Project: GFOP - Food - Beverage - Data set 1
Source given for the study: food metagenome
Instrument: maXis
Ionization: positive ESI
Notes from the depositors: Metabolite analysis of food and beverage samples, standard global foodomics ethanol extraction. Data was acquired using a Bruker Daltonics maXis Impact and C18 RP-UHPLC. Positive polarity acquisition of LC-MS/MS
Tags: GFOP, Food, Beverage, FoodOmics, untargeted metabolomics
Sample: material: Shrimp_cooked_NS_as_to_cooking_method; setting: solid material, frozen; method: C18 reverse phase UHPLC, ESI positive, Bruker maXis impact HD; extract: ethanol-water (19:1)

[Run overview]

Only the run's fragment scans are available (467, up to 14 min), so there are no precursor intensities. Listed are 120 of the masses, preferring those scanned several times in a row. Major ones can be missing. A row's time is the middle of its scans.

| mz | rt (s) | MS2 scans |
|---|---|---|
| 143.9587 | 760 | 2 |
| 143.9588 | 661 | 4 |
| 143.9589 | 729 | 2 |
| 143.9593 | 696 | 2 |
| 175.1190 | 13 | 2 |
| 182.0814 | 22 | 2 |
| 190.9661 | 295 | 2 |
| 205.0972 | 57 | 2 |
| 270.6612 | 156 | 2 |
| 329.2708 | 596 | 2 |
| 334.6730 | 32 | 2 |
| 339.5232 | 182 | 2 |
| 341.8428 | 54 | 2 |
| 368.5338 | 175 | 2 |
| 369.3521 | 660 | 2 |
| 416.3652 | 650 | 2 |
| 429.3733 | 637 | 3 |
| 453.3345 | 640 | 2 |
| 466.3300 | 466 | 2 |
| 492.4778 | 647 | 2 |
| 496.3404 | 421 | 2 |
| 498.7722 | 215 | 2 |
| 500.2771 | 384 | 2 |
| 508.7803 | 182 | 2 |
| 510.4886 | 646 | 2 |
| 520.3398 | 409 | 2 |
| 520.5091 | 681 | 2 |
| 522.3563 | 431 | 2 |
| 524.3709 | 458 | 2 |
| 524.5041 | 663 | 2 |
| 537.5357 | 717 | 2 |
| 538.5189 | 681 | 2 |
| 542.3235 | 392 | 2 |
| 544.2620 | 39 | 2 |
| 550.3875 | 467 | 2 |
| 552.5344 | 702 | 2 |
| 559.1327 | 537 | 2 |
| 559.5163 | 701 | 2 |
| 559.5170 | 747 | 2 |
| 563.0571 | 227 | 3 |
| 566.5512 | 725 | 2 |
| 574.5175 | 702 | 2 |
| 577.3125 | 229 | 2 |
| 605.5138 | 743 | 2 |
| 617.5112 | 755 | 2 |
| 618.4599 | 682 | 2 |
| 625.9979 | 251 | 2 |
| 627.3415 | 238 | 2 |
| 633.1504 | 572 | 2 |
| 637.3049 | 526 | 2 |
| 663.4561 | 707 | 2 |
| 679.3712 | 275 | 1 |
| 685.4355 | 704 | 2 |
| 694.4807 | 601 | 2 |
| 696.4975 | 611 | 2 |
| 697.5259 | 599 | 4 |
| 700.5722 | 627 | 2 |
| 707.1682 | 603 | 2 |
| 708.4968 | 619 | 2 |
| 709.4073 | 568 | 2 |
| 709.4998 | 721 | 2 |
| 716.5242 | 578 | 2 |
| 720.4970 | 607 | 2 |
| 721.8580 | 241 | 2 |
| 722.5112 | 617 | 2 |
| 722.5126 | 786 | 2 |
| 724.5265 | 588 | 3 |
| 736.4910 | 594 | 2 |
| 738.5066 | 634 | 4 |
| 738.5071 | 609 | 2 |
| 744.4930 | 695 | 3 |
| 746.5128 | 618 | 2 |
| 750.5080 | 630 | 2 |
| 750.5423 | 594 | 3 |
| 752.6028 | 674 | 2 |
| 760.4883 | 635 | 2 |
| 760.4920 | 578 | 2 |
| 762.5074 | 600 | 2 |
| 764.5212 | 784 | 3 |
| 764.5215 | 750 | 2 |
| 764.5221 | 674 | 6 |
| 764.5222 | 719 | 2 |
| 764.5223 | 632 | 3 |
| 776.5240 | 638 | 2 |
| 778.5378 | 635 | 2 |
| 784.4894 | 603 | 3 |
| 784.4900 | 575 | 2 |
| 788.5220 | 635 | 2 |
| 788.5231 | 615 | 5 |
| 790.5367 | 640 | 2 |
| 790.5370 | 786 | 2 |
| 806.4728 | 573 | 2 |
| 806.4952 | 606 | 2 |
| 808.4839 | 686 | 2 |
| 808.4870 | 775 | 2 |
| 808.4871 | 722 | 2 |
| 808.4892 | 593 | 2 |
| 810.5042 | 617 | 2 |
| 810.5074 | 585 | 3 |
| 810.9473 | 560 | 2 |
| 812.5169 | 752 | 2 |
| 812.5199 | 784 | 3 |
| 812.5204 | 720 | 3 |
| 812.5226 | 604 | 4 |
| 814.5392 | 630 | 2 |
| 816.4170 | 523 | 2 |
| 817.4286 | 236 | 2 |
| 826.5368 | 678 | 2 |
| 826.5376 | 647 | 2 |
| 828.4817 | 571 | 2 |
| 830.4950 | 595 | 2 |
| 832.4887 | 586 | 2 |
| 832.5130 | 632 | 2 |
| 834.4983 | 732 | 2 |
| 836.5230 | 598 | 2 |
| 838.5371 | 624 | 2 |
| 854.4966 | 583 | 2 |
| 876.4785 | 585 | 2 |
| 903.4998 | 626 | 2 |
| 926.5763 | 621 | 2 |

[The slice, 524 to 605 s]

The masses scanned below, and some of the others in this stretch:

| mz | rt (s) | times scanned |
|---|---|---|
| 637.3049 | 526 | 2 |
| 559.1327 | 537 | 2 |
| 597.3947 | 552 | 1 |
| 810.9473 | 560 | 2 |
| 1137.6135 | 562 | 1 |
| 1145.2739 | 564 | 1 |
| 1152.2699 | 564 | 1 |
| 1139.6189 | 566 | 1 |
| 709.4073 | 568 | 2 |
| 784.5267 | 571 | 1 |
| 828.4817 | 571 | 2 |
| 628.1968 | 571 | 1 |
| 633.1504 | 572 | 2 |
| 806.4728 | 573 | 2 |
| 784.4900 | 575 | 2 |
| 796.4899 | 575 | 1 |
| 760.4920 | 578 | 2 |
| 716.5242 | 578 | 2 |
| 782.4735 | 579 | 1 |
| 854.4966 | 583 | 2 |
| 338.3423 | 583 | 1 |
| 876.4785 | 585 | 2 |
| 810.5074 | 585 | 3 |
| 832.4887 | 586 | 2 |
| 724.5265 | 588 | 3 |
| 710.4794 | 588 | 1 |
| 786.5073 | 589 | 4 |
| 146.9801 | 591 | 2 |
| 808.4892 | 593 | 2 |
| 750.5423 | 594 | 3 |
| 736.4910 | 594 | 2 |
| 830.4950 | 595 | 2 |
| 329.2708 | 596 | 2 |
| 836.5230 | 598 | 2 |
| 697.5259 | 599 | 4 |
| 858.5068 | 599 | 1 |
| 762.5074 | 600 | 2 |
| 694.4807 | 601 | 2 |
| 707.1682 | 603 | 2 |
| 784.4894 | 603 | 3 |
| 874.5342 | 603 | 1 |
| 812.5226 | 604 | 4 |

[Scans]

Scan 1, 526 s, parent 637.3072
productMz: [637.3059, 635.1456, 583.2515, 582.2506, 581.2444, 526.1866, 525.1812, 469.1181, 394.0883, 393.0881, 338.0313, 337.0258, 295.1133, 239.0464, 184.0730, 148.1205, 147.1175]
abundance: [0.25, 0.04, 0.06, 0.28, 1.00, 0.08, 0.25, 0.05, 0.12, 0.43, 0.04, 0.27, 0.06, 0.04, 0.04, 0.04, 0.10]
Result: Best ion formula, uncertain: C33H51O8P2+.
Candidates for C33H50O8P2 [M+H]+, with the chance of each:
  CC(C)(C)c1ccc(OP2(=O)OCC3(CO2)COP(=O)(Oc2ccc(C(C)(C)C)cc2C(C)(C)C)OC3)c(C(C)(C)C)c1 (0.47)
  other (0.53)
Annotated peaks:
  637.3059 C33H51O8P2+ (precursor)
  581.2444 C29H43O8P2+ loss of C4H8
  525.1812 C25H35O8P2+
  469.1181 C21H27O8P2+
  393.0881 C15H23O8P2+
  295.1133 C22H15O+
  239.0464 C11H12O4P+
  147.1175 C11H15+

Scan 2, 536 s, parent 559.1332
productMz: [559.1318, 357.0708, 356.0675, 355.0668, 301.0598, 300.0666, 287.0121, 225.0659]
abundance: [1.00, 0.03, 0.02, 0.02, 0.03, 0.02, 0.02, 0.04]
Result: Likely siloxane background ion. This scan alone may not settle the call.

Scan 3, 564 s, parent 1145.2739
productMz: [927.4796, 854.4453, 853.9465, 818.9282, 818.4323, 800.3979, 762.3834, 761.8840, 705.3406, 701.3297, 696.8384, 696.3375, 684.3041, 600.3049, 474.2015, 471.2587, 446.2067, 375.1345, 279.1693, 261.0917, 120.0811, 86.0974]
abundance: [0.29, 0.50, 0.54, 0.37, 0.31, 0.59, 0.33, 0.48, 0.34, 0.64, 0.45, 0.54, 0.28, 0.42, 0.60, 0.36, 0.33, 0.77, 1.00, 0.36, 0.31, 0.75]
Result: Small ions: 120.0811 C8H10N+.

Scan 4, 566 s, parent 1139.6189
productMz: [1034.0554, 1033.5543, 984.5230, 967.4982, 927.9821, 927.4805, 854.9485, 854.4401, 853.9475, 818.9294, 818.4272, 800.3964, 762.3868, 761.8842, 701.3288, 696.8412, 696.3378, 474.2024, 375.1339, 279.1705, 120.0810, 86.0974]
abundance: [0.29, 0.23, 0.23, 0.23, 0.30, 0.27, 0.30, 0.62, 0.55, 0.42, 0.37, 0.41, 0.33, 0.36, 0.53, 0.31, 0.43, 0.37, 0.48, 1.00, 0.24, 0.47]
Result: Small ions: 120.0810 C8H10N+.

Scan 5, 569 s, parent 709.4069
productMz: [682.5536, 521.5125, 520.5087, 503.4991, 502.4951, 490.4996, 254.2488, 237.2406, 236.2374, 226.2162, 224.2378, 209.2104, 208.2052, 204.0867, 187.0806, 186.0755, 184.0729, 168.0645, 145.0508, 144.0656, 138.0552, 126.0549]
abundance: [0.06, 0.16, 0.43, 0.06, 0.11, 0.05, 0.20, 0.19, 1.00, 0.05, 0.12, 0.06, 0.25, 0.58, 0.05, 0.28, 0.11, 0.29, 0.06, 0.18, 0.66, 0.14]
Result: Small ions: 144.0656 C6H10NO3+, 138.0552 C7H8NO2+.

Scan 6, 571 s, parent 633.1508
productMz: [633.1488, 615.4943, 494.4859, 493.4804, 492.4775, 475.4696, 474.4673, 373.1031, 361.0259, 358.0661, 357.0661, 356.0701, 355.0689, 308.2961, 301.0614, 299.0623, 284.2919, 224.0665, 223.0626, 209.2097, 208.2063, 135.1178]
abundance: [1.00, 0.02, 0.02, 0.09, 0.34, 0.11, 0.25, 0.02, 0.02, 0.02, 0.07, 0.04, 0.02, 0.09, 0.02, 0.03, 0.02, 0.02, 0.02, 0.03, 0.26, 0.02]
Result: Likely siloxane background ion. This scan alone may not settle the call.

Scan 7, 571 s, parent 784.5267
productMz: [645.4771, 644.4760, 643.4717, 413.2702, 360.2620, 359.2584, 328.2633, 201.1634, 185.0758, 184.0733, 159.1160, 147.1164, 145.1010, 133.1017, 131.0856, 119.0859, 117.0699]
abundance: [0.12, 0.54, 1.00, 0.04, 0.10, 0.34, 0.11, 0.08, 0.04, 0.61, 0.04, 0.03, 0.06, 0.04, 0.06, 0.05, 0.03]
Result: Small ions: 145.1010 C11H13+, 131.0856 C10H11+.

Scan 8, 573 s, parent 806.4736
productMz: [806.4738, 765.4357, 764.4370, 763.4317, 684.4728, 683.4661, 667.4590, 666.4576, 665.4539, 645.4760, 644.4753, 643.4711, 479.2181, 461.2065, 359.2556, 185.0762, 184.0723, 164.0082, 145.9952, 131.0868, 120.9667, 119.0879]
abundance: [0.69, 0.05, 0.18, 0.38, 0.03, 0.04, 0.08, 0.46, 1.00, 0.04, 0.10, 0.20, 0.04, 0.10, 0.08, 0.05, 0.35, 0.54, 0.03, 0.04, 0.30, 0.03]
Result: Composition C45H70NNaO8P+; not identified further.

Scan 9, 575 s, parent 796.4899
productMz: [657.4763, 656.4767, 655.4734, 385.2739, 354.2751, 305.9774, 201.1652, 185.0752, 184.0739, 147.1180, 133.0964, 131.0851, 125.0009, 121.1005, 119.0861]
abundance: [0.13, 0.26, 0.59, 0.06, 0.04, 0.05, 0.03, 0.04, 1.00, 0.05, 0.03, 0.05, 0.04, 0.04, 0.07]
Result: Best ion formula, uncertain: C41H76KNO9P+. This ion alone may not settle the call.
Annotated peaks:
  305.9774 C7H10KNO8P+
  147.1180 C11H15+
  131.0851 C10H11+
  121.1005 C9H13+
  119.0861 C9H11+

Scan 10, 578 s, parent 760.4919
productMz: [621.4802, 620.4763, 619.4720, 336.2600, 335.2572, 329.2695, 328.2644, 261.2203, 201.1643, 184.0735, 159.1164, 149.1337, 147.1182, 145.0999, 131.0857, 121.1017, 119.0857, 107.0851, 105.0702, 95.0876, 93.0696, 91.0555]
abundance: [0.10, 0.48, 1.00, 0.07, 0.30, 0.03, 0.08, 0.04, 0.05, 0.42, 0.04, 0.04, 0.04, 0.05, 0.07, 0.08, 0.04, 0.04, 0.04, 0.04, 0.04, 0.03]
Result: Composition C43H71NO8P+; not identified further.

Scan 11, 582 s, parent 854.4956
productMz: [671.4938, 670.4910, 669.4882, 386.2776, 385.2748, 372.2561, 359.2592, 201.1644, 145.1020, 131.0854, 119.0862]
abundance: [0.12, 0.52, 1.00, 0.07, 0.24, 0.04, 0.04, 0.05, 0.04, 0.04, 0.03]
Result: Level 3: PS 42:11 | C48H72NO10P | [M+H]+.
Annotated peaks:
  385.2748 C25H37O3+
  201.1644 C15H21+
  131.0854 C10H11+

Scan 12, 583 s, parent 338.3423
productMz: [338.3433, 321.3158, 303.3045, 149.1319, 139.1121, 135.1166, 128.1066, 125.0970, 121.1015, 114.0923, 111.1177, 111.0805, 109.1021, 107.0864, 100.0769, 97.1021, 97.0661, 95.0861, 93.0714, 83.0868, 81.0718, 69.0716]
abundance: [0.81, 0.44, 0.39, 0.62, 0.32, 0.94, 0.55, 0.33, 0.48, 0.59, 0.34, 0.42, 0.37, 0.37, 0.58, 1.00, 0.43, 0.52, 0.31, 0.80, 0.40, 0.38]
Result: C22H44NO+; most likely C22H43NO as [M+H]+. No structure assigned. Likely class: Fatty Acyls.
Annotated peaks:
  338.3433 C22H44NO+ (precursor)
  321.3158 C22H41O+ loss of NH3
  303.3045 C22H39+ loss of H2O + NH3
  149.1319 C11H17+
  139.1121 C9H15O+
  135.1166 C10H15+
  128.1066 C7H14NO+
  125.0970 C8H13O+
  121.1015 C9H13+
  114.0923 C6H12NO+
  111.1177 C8H15+
  111.0805 C7H11O+
  109.1021 C8H13+
  107.0864 C8H11+
  97.1021 C7H13+
  95.0861 C7H11+

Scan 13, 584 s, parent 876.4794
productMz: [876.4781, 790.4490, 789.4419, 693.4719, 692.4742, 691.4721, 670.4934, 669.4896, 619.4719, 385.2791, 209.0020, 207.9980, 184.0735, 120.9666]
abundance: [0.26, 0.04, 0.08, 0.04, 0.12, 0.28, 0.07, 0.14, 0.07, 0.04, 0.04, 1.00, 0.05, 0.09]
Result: Comes out with scan 11, and the two masses fit one molecule, C48H72NO10P, as [M+H]+ there and [M+Na]+ here. [M+Na]+ of PS 42:11, C48H72NO10P.
Annotated peaks:
  876.4781 C48H72NNaO10P+ (precursor)
  207.9980 C3H8NNaO6P+

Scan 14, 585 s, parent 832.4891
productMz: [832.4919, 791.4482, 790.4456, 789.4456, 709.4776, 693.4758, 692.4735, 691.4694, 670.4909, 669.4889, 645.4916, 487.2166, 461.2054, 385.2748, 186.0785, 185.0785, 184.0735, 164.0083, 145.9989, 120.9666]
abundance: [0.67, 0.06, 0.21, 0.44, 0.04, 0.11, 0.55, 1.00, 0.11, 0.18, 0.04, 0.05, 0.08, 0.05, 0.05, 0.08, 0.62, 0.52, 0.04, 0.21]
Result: Composition C47H72NNaO8P+; not identified further. Likely class: Glycerophospholipids.
Annotated peaks:
  832.4919 C47H72NNaO8P+ (precursor)
  790.4456 C44H66NNaO8P+ loss of C3H6
  789.4456 C45H67NaO8P+ loss of C2H5N
  385.2748 C25H37O3+
  164.0083 C2H8NNaO4P+

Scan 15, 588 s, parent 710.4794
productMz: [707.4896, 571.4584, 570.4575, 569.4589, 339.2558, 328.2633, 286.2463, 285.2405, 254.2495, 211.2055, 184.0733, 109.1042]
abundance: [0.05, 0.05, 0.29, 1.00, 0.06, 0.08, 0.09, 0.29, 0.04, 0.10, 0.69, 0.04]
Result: Composition C39H69NO8P+; not identified further. Likely class: Glycerophospholipids.
Annotated peaks:
  569.4589 C37H61O4+
  328.2633 C22H34NO+
  254.2495 C16H32NO+
  211.2055 C14H27O+
  184.0733 C5H15NO4P+

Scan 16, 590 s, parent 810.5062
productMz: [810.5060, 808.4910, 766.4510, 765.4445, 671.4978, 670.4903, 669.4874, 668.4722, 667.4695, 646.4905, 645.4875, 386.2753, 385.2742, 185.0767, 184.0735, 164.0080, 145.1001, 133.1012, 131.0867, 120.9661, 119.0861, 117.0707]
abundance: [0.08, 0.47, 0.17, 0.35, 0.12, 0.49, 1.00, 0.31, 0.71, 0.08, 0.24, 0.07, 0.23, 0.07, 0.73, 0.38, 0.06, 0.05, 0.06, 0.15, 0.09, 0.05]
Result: Best ion formula, uncertain: C47H73NO8P+. This scan alone may not settle the call.

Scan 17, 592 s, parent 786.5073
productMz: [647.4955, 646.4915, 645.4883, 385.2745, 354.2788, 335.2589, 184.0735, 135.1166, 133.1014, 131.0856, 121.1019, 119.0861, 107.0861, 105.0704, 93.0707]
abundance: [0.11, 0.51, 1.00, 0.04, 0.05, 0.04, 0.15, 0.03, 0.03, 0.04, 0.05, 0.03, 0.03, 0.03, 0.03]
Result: Composition C45H73NO8P+; not identified further. Likely class: Glycerophospholipids.
Annotated peaks:
  645.4883 C43H65O4+
  385.2745 C25H37O3+
  335.2589 C21H35O3+
  184.0735 C5H15NO4P+
  121.1019 C9H13+

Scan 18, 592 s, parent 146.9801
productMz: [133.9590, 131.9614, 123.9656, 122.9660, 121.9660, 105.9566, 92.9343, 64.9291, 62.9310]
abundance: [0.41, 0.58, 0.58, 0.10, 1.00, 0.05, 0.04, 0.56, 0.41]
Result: Likely inorganic or metal-containing ion.

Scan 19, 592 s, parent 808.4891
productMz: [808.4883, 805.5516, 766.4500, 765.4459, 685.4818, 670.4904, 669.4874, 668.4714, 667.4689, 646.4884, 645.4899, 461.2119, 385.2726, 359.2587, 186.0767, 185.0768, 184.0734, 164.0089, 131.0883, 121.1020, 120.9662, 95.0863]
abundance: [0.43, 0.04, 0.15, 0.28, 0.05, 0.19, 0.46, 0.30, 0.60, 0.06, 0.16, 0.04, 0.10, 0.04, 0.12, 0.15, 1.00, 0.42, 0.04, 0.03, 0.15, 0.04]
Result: Composition C45H72NNaO8P+; not identified further. Likely class: Glycerophospholipids.
Annotated peaks:
  808.4883 C45H72NNaO8P+ (precursor)
  765.4459 C43H67NaO8P+ loss of C2H5N
  645.4899 C43H65O4+
  359.2587 C23H35O3+
  164.0089 C2H8NNaO4P+

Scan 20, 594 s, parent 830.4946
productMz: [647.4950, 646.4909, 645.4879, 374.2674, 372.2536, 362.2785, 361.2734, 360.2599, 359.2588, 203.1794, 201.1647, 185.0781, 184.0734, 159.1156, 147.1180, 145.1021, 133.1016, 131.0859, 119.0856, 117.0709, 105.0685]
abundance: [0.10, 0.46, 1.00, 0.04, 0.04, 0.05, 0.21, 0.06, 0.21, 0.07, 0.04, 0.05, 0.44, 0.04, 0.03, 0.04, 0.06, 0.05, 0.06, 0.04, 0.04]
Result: [M+H]+ of PS 40:9, C46H72NO10P (rule-based lipid annotation).
Annotated peaks:
  361.2734 C23H37O3+
  359.2588 C23H35O3+
  203.1794 C15H23+
  201.1647 C15H21+
  133.1016 C10H13+
  131.0859 C10H11+
  119.0856 C9H11+

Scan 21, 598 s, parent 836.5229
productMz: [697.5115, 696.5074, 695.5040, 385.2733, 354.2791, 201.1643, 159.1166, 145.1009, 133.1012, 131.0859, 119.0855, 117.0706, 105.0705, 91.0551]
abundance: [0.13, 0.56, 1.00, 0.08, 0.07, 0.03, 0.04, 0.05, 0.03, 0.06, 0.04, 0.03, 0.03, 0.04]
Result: phosphatidylethanolamine; PE 44:12; C49H74NO8P; [M+H]+.
Annotated peaks:
  695.5040 C47H67O4+
  145.1009 C11H13+
  131.0859 C10H11+
  119.0855 C9H11+

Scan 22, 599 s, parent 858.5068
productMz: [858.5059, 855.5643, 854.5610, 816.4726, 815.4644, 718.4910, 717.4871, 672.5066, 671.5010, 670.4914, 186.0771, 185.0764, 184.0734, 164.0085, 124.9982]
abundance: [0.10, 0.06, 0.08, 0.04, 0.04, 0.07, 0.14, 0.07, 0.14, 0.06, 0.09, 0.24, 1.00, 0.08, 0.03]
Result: Comes out with scan 21, and together they fit one molecule, C49H74NO8P, as [M+H]+ there and [M+Na]+ here. So this ion is probably C49H74NNaO8P+.
Annotated peaks:
  858.5059 C49H74NNaO8P+ (precursor)
  815.4644 C47H69NaO8P+ loss of C2H5N
  164.0085 C2H8NNaO4P+

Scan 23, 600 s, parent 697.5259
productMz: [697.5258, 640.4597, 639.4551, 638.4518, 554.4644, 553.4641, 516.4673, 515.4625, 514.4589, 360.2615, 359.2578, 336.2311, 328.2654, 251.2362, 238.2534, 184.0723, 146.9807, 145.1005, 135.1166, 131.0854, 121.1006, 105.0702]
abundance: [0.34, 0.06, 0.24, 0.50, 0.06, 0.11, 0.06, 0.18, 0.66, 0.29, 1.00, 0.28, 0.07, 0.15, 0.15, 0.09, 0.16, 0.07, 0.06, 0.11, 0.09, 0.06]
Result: Likely the lipid SM 32:1;O2 (C37H75N2O6P, [M+Na]+).
Annotated peaks:
  697.5258 C37H75N2NaO6P+ (precursor)
  638.4518 C34H66NNaO6P+ loss of C3H9N
  514.4589 C32H61NNaO2+
  328.2654 C22H34NO+
  251.2362 C15H32NaO+
  238.2534 C16H32N+
  145.1005 C11H13+
  135.1166 C10H15+
  131.0854 C10H11+
  121.1006 C9H13+
  105.0702 C8H9+

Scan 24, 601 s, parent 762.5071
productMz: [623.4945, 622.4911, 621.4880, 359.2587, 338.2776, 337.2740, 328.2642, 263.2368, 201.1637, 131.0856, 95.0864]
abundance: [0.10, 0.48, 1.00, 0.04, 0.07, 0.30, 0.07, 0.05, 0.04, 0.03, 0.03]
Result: Level 3: PE 38:7 | C43H72NO8P | [M+H]+.
Annotated peaks:
  621.4880 C41H65O4+
  337.2740 C21H37O3+
  328.2642 C22H34NO+
  263.2368 C18H31O+

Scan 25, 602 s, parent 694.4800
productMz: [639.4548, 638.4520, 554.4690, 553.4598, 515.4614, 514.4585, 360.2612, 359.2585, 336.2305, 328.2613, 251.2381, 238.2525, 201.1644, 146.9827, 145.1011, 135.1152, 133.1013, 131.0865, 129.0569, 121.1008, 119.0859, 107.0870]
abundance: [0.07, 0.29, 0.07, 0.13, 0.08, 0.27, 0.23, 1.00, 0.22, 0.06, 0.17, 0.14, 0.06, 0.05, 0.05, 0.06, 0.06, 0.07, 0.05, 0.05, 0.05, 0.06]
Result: [M+H]+ of PE O-34:6, C39H68NO7P.
Annotated peaks:
  554.4690 C33H65NO3P+
  359.2585 C23H35O3+
  336.2305 C16H35NO4P+
  251.2381 C17H31O+
  238.2525 C16H32N+
  201.1644 C15H21+
  145.1011 C11H13+
  133.1013 C10H13+
  131.0865 C10H11+
  121.1008 C9H13+
  119.0859 C9H11+

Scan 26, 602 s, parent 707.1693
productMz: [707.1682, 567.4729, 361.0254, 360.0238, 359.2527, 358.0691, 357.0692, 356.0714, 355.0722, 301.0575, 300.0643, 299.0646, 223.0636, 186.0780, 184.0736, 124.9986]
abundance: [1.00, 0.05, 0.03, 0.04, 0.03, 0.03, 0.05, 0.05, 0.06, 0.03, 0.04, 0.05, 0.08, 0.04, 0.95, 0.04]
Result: Likely siloxane background ion. This scan alone may not settle the call.

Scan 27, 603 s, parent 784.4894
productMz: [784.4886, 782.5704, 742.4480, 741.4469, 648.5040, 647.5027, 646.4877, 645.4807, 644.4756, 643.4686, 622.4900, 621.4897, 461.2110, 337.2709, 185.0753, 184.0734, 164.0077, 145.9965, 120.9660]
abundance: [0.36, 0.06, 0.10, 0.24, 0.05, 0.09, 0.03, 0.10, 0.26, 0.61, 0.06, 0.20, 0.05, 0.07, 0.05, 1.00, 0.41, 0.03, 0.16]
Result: Comes out with scan 24, and together they fit one molecule, C43H72NO8P, as [M+H]+ there and [M+Na]+ here. The ion is then C43H72NNaO8P+.
Annotated peaks:
  784.4886 C43H72NNaO8P+ (precursor)
  741.4469 C41H67NaO8P+ loss of C2H5N
  647.5027 C41H68NaO4+
  621.4897 C41H65O4+
  461.2110 C25H34O6P+
  337.2709 C19H38NaO3+
  164.0077 C2H8NNaO4P+

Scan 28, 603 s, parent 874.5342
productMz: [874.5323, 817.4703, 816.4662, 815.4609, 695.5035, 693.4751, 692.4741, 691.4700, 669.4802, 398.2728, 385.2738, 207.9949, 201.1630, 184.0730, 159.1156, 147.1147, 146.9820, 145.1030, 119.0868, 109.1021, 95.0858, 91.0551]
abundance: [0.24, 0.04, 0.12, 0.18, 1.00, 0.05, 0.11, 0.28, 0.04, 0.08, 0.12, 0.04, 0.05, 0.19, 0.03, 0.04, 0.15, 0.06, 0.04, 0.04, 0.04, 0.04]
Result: A weak lead: PC 42:11, C50H78NO8P, [M+Na]+. This scan alone may not settle the call.
Annotated peaks:
  874.5323 C50H78NNaO8P+ (precursor)
  815.4609 C47H69NaO8P+ loss of C3H9N
  146.9820 C2H5NaO4P+
  95.0858 C7H11+
  91.0551 C7H7+

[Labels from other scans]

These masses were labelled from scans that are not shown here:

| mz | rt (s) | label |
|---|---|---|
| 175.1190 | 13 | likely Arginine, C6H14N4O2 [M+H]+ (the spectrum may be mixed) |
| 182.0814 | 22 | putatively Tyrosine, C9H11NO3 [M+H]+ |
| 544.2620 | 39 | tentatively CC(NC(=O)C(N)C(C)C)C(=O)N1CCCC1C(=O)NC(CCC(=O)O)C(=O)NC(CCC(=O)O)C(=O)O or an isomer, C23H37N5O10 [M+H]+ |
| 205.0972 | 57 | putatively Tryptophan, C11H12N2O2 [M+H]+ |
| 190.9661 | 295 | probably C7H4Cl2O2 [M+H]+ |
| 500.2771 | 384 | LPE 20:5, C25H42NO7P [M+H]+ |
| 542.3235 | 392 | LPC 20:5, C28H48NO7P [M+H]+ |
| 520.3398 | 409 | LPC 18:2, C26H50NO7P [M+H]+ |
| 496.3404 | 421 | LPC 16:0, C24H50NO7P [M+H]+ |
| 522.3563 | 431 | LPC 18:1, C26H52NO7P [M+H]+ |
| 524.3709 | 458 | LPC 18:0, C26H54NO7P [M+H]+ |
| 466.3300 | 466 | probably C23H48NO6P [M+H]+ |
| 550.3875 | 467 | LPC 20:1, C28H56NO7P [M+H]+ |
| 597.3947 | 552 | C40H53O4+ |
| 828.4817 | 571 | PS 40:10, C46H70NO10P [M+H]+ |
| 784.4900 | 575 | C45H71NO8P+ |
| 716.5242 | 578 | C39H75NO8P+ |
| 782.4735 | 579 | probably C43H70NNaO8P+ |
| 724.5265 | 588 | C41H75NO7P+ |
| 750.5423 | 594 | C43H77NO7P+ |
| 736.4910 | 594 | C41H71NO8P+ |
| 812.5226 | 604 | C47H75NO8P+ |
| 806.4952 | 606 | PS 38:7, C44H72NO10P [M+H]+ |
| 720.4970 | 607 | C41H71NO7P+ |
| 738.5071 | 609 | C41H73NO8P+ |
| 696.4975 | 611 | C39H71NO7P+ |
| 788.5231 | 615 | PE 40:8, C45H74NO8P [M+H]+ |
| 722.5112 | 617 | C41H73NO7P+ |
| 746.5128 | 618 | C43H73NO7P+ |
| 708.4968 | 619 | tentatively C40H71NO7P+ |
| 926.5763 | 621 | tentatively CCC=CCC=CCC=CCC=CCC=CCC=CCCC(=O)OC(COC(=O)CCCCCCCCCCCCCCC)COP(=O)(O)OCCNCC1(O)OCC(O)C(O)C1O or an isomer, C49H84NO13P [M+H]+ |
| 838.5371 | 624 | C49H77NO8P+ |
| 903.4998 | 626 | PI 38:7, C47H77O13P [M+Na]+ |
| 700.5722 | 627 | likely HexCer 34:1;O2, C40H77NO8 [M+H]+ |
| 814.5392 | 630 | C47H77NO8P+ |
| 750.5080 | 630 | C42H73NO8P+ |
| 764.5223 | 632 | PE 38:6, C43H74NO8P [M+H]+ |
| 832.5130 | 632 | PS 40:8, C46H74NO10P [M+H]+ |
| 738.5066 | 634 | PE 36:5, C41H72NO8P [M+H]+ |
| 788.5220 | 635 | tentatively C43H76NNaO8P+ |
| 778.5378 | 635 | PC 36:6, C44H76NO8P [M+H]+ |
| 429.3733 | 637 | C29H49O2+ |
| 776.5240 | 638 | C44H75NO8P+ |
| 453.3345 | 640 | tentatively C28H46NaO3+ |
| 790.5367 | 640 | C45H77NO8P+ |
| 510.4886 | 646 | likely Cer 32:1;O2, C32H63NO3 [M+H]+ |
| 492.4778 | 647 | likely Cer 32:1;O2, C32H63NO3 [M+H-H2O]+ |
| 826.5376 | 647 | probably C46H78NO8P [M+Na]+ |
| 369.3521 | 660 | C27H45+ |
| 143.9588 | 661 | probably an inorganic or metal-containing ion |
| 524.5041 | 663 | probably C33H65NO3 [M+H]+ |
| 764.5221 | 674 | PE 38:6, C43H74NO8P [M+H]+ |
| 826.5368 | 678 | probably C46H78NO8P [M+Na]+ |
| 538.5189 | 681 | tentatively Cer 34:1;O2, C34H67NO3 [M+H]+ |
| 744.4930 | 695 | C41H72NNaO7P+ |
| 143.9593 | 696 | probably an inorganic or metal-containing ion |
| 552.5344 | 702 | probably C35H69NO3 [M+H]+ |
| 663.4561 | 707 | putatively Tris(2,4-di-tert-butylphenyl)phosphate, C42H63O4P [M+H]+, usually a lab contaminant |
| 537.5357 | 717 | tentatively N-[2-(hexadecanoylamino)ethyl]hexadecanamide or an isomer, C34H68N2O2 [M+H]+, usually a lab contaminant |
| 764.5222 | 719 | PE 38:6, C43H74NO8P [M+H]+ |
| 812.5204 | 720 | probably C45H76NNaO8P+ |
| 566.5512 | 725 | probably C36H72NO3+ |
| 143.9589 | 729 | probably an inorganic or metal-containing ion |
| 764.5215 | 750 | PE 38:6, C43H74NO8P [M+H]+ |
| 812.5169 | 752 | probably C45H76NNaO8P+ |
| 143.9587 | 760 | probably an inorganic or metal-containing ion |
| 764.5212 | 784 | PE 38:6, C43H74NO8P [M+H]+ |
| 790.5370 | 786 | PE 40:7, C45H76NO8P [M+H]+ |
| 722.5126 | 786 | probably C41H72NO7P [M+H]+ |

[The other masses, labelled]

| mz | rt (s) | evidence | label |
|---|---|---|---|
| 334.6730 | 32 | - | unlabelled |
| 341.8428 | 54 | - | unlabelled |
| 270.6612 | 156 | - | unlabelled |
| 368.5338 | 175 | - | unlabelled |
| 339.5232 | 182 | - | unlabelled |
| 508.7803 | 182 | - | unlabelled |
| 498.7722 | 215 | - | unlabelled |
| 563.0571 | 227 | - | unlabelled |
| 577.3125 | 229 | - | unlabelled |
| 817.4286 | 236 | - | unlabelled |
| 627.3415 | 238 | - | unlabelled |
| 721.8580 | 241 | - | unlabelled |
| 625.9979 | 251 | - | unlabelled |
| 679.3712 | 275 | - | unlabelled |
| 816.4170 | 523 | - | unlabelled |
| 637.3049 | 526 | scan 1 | tentatively C33H51O8P2+ |
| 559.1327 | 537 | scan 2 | probably a siloxane background ion |
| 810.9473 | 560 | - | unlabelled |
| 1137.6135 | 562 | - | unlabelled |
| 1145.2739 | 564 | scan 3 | unlabelled |
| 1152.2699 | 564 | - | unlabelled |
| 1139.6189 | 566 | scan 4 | unlabelled |
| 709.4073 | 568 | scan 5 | unlabelled |
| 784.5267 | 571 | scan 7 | unlabelled |
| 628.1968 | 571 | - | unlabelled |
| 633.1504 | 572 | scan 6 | probably a siloxane background ion |
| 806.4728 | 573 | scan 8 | probably C45H70NNaO8P+ |
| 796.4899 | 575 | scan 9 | tentatively C41H76KNO9P+ |
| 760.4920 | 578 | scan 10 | probably C43H71NO8P+ |
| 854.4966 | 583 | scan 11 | PS 42:11, C48H72NO10P [M+H]+ |
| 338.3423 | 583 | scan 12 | probably C22H43NO [M+H]+ |
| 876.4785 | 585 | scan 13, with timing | probably [M+Na]+ of the molecule that gives 854.4966 (PS 42:11) |
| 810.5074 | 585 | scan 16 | tentatively C47H73NO8P+ |
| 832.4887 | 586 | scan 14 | C47H72NNaO8P+ |
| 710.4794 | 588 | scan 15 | C39H69NO8P+ |
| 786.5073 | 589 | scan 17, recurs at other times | C45H73NO8P+ (perhaps background, or a peak's tail) |
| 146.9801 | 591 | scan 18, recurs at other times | probably an inorganic or metal-containing ion (perhaps background, or a peak's tail) |
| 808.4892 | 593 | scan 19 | C45H72NNaO8P+ |
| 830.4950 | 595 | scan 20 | PS 40:9, C46H72NO10P [M+H]+ |
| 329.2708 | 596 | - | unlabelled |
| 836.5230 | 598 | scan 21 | PE 44:12, C49H74NO8P [M+H]+ |
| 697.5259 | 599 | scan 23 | likely SM 32:1;O2, C37H75N2O6P [M+Na]+ |
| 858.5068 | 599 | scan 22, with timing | probably [M+Na]+ of the molecule that gives 836.5230 (PE 44:12) |
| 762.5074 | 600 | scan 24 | PE 38:7, C43H72NO8P [M+H]+ |
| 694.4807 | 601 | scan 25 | PE O-34:6, C39H68NO7P [M+H]+ |
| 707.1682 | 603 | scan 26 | probably a siloxane background ion |
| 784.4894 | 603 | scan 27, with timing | probably [M+Na]+ of the molecule that gives 762.5074 (PE 38:7) |
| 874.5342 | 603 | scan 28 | tentatively PC 42:11, C50H78NO8P [M+Na]+ |
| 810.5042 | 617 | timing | probably [M+Na]+ of the molecule that gives 788.5231 (PE 40:8) |
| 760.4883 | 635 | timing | probably [M+Na]+ of the molecule that gives 738.5066 (PE 36:5) |
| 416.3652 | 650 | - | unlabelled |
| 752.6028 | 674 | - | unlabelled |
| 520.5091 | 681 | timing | probably [M+H-H2O]+ of the molecule that gives 538.5189 (tentatively Cer 34:1;O2) |
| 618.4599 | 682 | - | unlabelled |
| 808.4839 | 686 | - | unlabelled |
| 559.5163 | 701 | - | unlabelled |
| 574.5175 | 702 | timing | probably [M+Na]+ of the molecule that gives 552.5344 (C35H69NO3) |
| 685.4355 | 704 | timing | probably [M+Na]+ of the molecule that gives 663.4561 (putatively Tris(2,4-di-tert-butylphenyl)phosphate), usually a lab contaminant |
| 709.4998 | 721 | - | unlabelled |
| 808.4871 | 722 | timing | probably [M+2Na-H]+ of the molecule that gives 764.5222 (PE 38:6) |
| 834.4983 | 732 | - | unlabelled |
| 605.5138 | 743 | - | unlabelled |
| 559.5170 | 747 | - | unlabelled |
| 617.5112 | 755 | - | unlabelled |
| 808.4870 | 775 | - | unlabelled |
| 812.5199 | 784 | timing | probably [M+Na]+ of the molecule that gives 790.5370 (PE 40:7) |

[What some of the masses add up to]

- At 583 s, 2 masses probably come from one molecule, PS 42:11 (C48H72NO10P): 854.4966 [M+H]+ and 876.4785 [M+Na]+.
- At 598 s, 2 masses probably come from one molecule, PE 44:12 (C49H74NO8P): 836.5230 [M+H]+ and 858.5068 [M+Na]+.
- At 600 s, 2 masses probably come from one molecule, PE 38:7 (C43H72NO8P): 762.5074 [M+H]+ and 784.4894 [M+Na]+.
- At 615 s, 2 masses probably come from one molecule, PE 40:8 (C45H74NO8P): 788.5231 [M+H]+ and 810.5042 [M+Na]+.
- At 634 s, 2 masses probably come from one molecule, PE 36:5 (C41H72NO8P): 738.5066 [M+H]+ and 760.4883 [M+Na]+.
- At 681 s, 2 masses probably come from one molecule, tentatively Cer 34:1;O2 (C34H67NO3): 538.5189 [M+H]+ and 520.5091 [M+H-H2O]+.
- At 702 s, 2 masses probably come from one molecule, C35H69NO3: 552.5344 [M+H]+ and 574.5175 [M+Na]+.
- At 707 s, 2 masses probably come from one molecule, putatively Tris(2,4-di-tert-butylphenyl)phosphate (C42H63O4P), usually a lab contaminant: 663.4561 [M+H]+ and 685.4355 [M+Na]+.
- At 719 s, 2 masses probably come from one molecule, PE 38:6 (C43H74NO8P): 764.5222 [M+H]+ and 808.4871 [M+2Na-H]+.
- At 786 s, 2 masses probably come from one molecule, PE 40:7 (C45H76NO8P): 790.5370 [M+H]+ and 812.5199 [M+Na]+.